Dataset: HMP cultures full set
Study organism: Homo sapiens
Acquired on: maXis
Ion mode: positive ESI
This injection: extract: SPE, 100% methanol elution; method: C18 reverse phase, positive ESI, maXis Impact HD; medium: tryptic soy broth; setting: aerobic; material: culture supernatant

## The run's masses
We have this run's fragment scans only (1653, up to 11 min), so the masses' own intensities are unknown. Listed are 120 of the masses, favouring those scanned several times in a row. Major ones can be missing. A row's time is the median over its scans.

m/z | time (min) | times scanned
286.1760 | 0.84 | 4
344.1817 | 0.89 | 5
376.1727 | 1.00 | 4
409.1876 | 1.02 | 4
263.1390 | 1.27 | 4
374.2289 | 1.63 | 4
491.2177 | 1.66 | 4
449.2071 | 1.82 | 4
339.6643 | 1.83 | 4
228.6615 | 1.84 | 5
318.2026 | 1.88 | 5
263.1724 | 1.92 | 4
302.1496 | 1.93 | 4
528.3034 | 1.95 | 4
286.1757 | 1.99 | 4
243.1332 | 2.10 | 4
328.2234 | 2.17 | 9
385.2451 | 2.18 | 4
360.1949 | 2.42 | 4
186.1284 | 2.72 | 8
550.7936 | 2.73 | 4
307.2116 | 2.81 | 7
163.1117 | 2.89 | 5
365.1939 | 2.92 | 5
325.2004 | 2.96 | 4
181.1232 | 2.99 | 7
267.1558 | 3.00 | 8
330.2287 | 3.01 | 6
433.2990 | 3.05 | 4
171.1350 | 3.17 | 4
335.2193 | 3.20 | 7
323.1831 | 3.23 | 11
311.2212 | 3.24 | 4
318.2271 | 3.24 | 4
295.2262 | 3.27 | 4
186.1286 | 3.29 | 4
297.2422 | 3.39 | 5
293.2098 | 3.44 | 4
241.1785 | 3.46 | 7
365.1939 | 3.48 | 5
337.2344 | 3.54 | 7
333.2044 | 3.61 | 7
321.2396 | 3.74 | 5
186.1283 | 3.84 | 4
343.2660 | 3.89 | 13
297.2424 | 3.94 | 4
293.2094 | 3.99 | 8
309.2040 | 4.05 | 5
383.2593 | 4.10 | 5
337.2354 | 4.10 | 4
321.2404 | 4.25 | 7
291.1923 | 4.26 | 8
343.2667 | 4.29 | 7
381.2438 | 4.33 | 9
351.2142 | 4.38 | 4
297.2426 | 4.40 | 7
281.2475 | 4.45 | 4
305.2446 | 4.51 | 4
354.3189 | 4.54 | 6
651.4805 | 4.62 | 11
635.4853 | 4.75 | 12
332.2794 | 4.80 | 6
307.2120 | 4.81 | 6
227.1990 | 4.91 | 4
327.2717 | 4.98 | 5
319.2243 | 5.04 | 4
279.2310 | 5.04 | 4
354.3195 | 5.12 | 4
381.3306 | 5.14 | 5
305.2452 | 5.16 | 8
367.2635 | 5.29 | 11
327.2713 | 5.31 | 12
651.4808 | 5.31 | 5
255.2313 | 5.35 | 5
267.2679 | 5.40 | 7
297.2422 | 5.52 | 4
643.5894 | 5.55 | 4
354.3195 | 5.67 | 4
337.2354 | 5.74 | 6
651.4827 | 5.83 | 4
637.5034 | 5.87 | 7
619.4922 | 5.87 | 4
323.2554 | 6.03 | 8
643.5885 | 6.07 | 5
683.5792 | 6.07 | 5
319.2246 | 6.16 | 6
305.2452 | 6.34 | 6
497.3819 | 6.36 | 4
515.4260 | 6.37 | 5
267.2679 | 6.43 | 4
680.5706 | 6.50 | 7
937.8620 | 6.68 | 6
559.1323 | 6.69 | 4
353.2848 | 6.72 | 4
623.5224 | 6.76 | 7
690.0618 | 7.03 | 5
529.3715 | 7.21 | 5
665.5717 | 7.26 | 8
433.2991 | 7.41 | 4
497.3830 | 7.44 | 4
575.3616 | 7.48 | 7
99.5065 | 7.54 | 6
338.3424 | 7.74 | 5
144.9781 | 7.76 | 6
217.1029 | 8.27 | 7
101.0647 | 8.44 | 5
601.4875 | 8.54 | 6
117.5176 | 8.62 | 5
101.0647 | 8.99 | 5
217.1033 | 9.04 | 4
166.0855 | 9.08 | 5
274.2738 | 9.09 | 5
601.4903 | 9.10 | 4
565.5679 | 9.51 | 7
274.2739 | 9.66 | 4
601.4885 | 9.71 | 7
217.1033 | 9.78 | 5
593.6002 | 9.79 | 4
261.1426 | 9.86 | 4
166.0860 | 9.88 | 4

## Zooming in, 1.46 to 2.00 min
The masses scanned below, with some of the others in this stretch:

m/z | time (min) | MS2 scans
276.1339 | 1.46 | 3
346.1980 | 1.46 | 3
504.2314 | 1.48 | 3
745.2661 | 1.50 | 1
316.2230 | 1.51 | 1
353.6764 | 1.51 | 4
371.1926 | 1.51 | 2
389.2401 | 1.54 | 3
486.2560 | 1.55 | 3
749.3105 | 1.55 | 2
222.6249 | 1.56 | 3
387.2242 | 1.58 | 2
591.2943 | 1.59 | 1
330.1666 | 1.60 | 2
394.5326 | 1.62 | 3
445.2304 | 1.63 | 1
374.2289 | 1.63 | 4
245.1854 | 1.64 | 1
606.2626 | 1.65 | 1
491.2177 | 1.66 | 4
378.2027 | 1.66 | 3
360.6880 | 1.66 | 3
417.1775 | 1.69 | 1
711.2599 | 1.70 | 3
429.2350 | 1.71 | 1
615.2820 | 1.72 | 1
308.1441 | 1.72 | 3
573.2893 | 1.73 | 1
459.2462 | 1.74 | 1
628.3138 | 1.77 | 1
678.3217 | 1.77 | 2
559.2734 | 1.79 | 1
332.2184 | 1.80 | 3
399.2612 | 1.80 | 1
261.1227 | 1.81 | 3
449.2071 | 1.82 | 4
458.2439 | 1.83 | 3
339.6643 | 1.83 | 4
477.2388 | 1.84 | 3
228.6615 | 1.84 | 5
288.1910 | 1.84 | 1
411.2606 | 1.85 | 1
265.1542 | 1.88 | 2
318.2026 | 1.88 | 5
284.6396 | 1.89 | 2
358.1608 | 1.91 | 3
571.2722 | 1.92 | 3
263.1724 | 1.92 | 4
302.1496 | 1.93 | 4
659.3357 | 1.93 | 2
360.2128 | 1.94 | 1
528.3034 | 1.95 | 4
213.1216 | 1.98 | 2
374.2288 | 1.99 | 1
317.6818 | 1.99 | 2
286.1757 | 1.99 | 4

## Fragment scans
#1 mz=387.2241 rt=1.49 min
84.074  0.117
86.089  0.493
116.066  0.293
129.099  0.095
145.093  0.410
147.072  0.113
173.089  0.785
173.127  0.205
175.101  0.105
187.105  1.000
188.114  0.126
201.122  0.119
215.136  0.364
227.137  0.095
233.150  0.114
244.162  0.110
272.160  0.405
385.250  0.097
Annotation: The ion is C17H31N4O6+. This scan alone may not settle the call.

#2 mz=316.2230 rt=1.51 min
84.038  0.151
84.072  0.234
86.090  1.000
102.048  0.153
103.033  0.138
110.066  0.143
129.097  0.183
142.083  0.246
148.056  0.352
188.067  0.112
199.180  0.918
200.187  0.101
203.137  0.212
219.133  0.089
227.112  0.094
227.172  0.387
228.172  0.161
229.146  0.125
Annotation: The ion is C15H30N3O4+. This scan alone may not settle the call. Much of the strong signal is not assigned to this ion.

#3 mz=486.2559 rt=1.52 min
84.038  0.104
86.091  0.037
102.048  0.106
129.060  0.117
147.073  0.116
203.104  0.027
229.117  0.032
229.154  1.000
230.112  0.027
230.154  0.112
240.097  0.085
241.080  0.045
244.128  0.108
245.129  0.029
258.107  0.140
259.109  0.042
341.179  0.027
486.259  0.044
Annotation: Best ion formula, uncertain: C21H36N5O8+. (p = 0.78).
Assigned peaks:
- m/z 229.154 C11H21N2O3+
- m/z 230.154 C15H20NO+
- m/z 240.097 C10H14N3O4+
- m/z 244.128 C10H18N3O4+
- m/z 258.107 C10H16N3O5+
- m/z 486.259 precursor

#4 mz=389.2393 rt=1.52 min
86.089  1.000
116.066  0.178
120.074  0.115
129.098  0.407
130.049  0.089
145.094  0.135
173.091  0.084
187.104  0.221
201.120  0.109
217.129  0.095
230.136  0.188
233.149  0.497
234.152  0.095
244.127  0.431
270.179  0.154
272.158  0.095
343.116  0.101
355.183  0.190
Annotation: The ion is C17H33N4O6+. This scan alone may not settle the call.

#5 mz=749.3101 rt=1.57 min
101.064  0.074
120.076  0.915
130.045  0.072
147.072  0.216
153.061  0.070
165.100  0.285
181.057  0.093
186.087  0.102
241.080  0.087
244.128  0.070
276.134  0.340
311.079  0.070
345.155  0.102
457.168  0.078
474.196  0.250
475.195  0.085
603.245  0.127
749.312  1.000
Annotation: C32H45N8O13+; most likely C32H44N8O13 as [M+H]+. No structure assigned. (p = 0.79).
Assigned peaks:
- m/z 120.076 C3H10N3O2+
- m/z 186.087 C7H12N3O3+
- m/z 244.128 C10H18N3O4+
- m/z 276.134 C14H18N3O3+
- m/z 749.312 precursor
Structure candidates, most likely first:
- 17% C=C(NC(=O)C(CCC(N)=O)NC(=O)C(N)Cc1ccccc1)C(=O)NC(CCC(=O)O)C(=O)NC(CCC(=O)O)C(=O)NC(CCC(N)=O)C(=O)O as [M+H]+ (in silico)
- 7% NC(=O)CCC(NC(=O)C(CCC(=O)O)NC(=O)C(CCC(=O)O)NC(=O)C(CO)NC(=O)C(CCC(N)=O)NC(=O)C(N)Cc1ccccc1)C(=O)O as [M+H-H2O]+
- 76% something else

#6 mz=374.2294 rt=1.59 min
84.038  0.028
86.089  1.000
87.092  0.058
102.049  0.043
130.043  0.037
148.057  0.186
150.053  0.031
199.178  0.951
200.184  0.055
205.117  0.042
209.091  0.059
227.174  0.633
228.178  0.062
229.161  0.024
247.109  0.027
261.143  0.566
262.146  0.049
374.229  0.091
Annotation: C17H32N3O6+; most likely C17H31N3O6 as [M+H]+. No structure assigned. Much of the strong signal is not assigned to this ion.

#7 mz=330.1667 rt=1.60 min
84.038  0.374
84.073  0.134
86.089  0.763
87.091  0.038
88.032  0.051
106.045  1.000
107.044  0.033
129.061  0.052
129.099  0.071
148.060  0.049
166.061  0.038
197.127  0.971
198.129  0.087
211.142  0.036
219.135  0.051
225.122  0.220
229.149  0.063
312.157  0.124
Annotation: Best ion formula, uncertain: C14H24N3O6+. Much of the strong signal is not assigned to this ion.

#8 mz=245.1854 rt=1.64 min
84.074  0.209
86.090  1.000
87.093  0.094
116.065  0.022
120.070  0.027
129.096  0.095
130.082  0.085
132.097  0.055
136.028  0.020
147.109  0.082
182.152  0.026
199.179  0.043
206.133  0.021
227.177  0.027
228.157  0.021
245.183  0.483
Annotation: The ion is C12H25N2O3+. This scan alone may not settle the call. Much of the strong signal is not assigned to this ion.

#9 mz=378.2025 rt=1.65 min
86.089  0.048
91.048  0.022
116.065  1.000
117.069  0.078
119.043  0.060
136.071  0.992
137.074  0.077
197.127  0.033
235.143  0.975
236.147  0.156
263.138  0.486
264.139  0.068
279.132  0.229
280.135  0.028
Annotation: C19H28N3O5+; most likely C19H27N3O5 as [M+H]+. No structure assigned. (p = 0.99). Likely class: Carboxylic acids and derivatives.
Assigned peaks:
- m/z 136.071 C3H10N3O3+
- m/z 235.143 C13H19N2O2+
- m/z 263.138 C14H19N2O3+
- m/z 279.132 C14H19N2O4+ (C5H9NO lost)
Structure candidates for C19H27N3O5 [M+H]+, most likely first:
- 15% Tyr-Val-Pro, CC(C)C(NC(=O)C(N)Cc1ccc(O)cc1)C(=O)N1CCCC1C(=O)O
- 7% Val-Tyr-Pro, CC(C)C(N)C(=O)NC(Cc1ccc(O)cc1)C(=O)N1CCCC1C(=O)O
- 78% something else

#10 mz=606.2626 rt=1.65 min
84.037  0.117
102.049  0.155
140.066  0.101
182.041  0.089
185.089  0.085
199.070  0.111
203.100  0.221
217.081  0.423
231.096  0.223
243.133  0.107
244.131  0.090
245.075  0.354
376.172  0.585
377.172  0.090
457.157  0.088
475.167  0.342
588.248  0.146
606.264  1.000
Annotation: C24H40N5O13+; most likely C24H39N5O13 as [M+H]+. No structure assigned. (p = 0.95).
Assigned peaks:
- m/z 182.041 C3H8N3O6+
- m/z 199.070 C8H11N2O4+
- m/z 217.081 C8H13N2O5+
- m/z 231.096 C9H15N2O5+
- m/z 243.133 C11H19N2O4+
- m/z 245.075 C9H13N2O6+
- m/z 377.172 C19H25N2O6+
- m/z 588.248 C24H38N5O12+ (H2O lost)
- m/z 606.264 precursor

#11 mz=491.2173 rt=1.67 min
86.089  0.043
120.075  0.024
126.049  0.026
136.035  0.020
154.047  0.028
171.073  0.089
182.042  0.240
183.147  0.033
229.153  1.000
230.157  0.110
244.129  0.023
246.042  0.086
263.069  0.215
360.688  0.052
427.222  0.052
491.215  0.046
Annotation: C20H35N4O8S+; most likely C20H34N4O8S as [M+H]+. No structure assigned. (p = 0.95). Likely class: Polypeptides.
Assigned peaks:
- m/z 229.153 C11H21N2O3+
- m/z 246.042 C9H12NO5S+
- m/z 491.215 precursor

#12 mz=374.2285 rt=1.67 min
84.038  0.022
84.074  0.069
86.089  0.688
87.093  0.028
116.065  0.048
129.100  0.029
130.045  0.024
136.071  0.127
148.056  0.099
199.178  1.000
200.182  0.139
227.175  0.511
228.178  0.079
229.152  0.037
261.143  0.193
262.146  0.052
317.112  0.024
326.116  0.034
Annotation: C17H32N3O6+; most likely C17H31N3O6 as [M+H]+. No structure assigned. Much of the strong signal is not assigned to this ion.

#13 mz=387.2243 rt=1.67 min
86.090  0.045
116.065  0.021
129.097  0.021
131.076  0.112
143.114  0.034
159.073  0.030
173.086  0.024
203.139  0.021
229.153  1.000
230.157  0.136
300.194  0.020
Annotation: C17H31N4O6+; most likely C17H30N4O6 as [M+H]+. No structure assigned. (p = 0.92). Likely class: Polypeptides. This scan alone may not settle the call.
Assigned peaks:
- m/z 229.153 C11H21N2O3+
Structure candidates for C17H30N4O6 [M+H]+, most likely first:
- 8% CCC(C)C(NC(=O)C1CCCN1C(=O)CNC(=O)C(N)C(C)O)C(=O)O (in silico)
- 3% CC(C)CC(NC(=O)C1CCCN1C(=O)CNC(=O)C(N)C(C)O)C(=O)O (in silico)
- 89% something else

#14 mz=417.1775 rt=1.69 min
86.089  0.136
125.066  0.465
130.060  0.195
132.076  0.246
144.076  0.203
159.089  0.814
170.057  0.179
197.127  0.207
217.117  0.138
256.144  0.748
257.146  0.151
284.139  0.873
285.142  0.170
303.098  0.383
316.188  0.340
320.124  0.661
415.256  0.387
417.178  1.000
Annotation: Likely O=C(O)CC(NC(=O)C(Cc1c[nH]c2ccccc12)NC(=O)C1CCCN1)C(=O)O or a close isomer (C20H24N4O6, [M+H]+). (p = 0.78).
Assigned peaks:
- m/z 130.060 C4H8N3O2+
- m/z 132.076 C4H10N3O2+
- m/z 144.076 C5H10N3O2+
- m/z 197.127 C10H17N2O2+
- m/z 217.117 C9H17N2O4+
- m/z 256.144 C15H18N3O+
- m/z 284.139 C16H18N3O2+
- m/z 303.098 C15H15N2O5+
- m/z 316.188 C17H24N4O2+•
- m/z 320.124 C15H18N3O5+ (C5H7NO lost)
- m/z 417.178 precursor

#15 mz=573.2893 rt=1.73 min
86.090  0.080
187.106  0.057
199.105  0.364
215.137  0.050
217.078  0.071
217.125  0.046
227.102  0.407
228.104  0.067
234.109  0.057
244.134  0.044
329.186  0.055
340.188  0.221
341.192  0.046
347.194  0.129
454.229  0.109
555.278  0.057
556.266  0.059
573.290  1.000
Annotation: C28H36F3N8O2+ fits the precursor's mass; [M+H]+ of C28H35F3N8O2. Structure not assigned.
Assigned peaks:
- m/z 227.102 C11H11N6+
- m/z 555.278 C28H34F3N8O+ (H2O lost)
- m/z 556.266 C28H33F3N7O2+ (NH3 lost)
- m/z 573.290 precursor

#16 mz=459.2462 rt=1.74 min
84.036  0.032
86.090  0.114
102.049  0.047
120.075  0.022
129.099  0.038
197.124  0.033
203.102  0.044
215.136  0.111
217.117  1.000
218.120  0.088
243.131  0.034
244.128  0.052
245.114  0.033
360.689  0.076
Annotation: Best ion formula, uncertain: C21H41NaO7P+. This spectrum alone may not be enough to confirm it. Much of the strong signal is not assigned to this ion.

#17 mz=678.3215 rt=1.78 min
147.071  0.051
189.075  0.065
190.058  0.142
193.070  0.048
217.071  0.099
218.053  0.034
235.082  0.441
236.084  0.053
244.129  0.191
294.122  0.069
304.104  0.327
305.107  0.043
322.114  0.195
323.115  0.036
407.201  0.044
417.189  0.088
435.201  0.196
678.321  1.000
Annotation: Best ion formula, uncertain: C29H44N9O10+. (p = 0.84)

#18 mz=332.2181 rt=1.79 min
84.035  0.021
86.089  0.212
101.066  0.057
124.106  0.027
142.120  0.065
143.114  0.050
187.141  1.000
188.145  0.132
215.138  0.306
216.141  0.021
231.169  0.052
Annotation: C15H30N3O5+; most likely C15H29N3O5 as [M+H]+. No structure assigned.

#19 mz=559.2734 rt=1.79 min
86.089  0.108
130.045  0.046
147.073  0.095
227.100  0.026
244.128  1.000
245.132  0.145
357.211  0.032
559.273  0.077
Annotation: C23H39N6O10+; most likely C23H38N6O10 as [M+H]+. No structure assigned. (p = 0.95). Likely class: Polypeptides.
Assigned peaks:
- m/z 244.128 C10H18N3O4+
- m/z 559.273 precursor

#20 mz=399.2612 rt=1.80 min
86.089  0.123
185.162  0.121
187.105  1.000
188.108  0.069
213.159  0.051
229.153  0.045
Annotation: Best ion formula, uncertain: C19H35N4O5+. This scan alone may not settle the call.

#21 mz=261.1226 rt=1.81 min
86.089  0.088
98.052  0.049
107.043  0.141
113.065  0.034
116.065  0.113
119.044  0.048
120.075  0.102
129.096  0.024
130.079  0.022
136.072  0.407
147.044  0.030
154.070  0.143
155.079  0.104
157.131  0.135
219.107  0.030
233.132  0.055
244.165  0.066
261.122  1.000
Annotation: Best ion formula, uncertain: C14H17N2O3+. This scan alone may not settle the call. Much of the strong signal is not assigned to this ion.

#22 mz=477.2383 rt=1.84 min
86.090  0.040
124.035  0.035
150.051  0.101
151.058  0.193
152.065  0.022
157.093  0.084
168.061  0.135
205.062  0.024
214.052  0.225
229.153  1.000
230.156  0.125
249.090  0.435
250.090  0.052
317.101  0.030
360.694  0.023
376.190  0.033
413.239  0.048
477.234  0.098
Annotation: C20H37N4O7S+; most likely C20H36N4O7S as [M+H]+. No structure assigned. (p = 0.91). Likely class: Polypeptides.
Assigned peaks:
- m/z 150.051 C3H8N3O4+
- m/z 168.061 C3H10N3O5+
- m/z 214.052 C9H12NO3S+
- m/z 229.153 C11H21N2O3+
- m/z 477.234 precursor
Structure candidates for C20H36N4O7S [M+H]+, most likely first:
- 8% CCC(C)C(NC(=O)C1CCCN1C(=O)C(CCS(C)=O)NC(=O)C(N)C(C)O)C(=O)O (in silico)
- 3% CC(C)CC(NC(=O)C1CCCN1C(=O)C(CCS(C)=O)NC(=O)C(N)C(C)O)C(=O)O (in silico)
- 89% something else

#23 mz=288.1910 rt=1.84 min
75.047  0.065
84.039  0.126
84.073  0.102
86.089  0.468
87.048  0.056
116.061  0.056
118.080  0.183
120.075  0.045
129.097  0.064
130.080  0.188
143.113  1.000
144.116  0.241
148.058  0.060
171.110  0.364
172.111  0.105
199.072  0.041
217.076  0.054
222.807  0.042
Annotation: C13H26N3O4+; most likely C13H25N3O4 as [M+H]+. No structure assigned. Much of the strong signal is not assigned to this ion.

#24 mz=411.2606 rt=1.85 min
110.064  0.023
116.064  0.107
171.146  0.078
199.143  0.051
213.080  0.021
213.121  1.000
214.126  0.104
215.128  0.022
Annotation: C20H35N4O5+; most likely C20H34N4O5 as [M+H]+. No structure assigned. This scan alone may not settle the call. (p = 0.89).
Assigned peaks:
- m/z 199.143 C10H19N2O2+
- m/z 213.121 C10H17N2O3+
Structure candidates for C20H34N4O5 [M+H]+, most likely first:
- 39% CC(C)C(N)C(=O)NC(C(=O)N1CCCC1C(=O)N1CCCC1C(=O)O)C(C)C
- 3% CC(C)C(N)C(=O)N1CCCC1C(=O)OC(=O)C1CCCN1C(=O)C(N)C(C)C
- 58% something else

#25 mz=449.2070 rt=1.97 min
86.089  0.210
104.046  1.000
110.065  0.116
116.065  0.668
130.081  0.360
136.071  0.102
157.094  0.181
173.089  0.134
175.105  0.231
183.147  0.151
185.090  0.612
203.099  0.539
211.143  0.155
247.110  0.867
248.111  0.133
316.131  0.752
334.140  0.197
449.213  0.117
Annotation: Tentatively CSCCC(NC(=O)C(NC(=O)C(N)C(C)O)C(C)O)C(=O)N1CCCC1C(=O)O or a related isomer (C18H32N4O7S, [M+H]+). (p = 0.56). Likely class: Carboxylic acids and derivatives.
Assigned peaks:
- m/z 136.071 C3H10N3O3+
- m/z 211.143 C11H19N2O2+
- m/z 247.110 C10H19N2O3S+
- m/z 316.131 C13H22N3O4S+

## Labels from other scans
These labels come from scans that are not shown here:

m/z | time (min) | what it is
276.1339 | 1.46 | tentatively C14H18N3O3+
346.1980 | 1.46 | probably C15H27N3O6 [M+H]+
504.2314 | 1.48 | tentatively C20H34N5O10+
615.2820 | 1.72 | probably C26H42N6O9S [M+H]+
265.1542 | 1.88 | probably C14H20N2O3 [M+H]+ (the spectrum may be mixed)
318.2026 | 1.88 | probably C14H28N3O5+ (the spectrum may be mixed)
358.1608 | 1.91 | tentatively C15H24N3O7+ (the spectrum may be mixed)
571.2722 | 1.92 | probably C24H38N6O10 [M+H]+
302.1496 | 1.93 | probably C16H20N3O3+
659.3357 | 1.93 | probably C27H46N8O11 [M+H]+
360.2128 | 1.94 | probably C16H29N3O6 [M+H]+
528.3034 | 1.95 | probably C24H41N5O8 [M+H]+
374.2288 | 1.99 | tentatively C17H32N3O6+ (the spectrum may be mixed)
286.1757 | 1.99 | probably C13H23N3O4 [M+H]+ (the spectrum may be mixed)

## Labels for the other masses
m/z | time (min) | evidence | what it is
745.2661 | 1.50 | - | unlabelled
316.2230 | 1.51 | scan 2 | probably C15H30N3O4+ (the spectrum may be mixed)
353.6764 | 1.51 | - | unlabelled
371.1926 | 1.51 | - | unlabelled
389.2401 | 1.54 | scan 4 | probably C17H33N4O6+
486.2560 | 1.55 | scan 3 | tentatively C21H36N5O8+
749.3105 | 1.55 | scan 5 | probably C32H44N8O13 [M+H]+
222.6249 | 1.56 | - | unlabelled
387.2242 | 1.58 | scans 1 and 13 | probably C17H30N4O6 [M+H]+
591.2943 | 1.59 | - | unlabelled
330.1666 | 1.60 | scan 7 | tentatively C14H24N3O6+ (the spectrum may be mixed)
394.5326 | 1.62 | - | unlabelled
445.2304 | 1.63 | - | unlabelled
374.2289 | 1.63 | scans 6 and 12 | probably C17H31N3O6 [M+H]+ (the spectrum may be mixed)
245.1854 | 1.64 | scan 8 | probably C12H25N2O3+ (the spectrum may be mixed)
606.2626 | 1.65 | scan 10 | probably C24H39N5O13 [M+H]+
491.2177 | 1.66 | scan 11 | probably C20H34N4O8S [M+H]+
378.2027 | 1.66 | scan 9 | probably C19H27N3O5 [M+H]+
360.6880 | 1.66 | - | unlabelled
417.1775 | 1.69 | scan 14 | likely O=C(O)CC(NC(=O)C(Cc1c[nH]c2ccccc12)NC(=O)C1CCCN1)C(=O)O or an isomer, C20H24N4O6 [M+H]+
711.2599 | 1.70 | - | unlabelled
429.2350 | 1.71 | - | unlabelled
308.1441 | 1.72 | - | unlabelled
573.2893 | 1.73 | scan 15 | probably C28H35F3N8O2 [M+H]+
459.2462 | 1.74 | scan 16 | tentatively C21H41NaO7P+ (the spectrum may be mixed)
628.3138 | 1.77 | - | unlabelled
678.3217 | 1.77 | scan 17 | tentatively C29H44N9O10+
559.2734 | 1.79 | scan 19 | probably C23H38N6O10 [M+H]+
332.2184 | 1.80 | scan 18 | probably C15H29N3O5 [M+H]+
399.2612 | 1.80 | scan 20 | tentatively C19H35N4O5+
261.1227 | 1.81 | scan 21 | tentatively C14H17N2O3+ (the spectrum may be mixed)
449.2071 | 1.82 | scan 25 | tentatively CSCCC(NC(=O)C(NC(=O)C(N)C(C)O)C(C)O)C(=O)N1CCCC1C(=O)O or an isomer, C18H32N4O7S [M+H]+
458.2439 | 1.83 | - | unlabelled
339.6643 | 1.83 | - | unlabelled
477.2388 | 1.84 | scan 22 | probably C20H36N4O7S [M+H]+
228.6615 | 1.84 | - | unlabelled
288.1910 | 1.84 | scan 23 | probably C13H25N3O4 [M+H]+ (the spectrum may be mixed)
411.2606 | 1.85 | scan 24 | probably C20H34N4O5 [M+H]+
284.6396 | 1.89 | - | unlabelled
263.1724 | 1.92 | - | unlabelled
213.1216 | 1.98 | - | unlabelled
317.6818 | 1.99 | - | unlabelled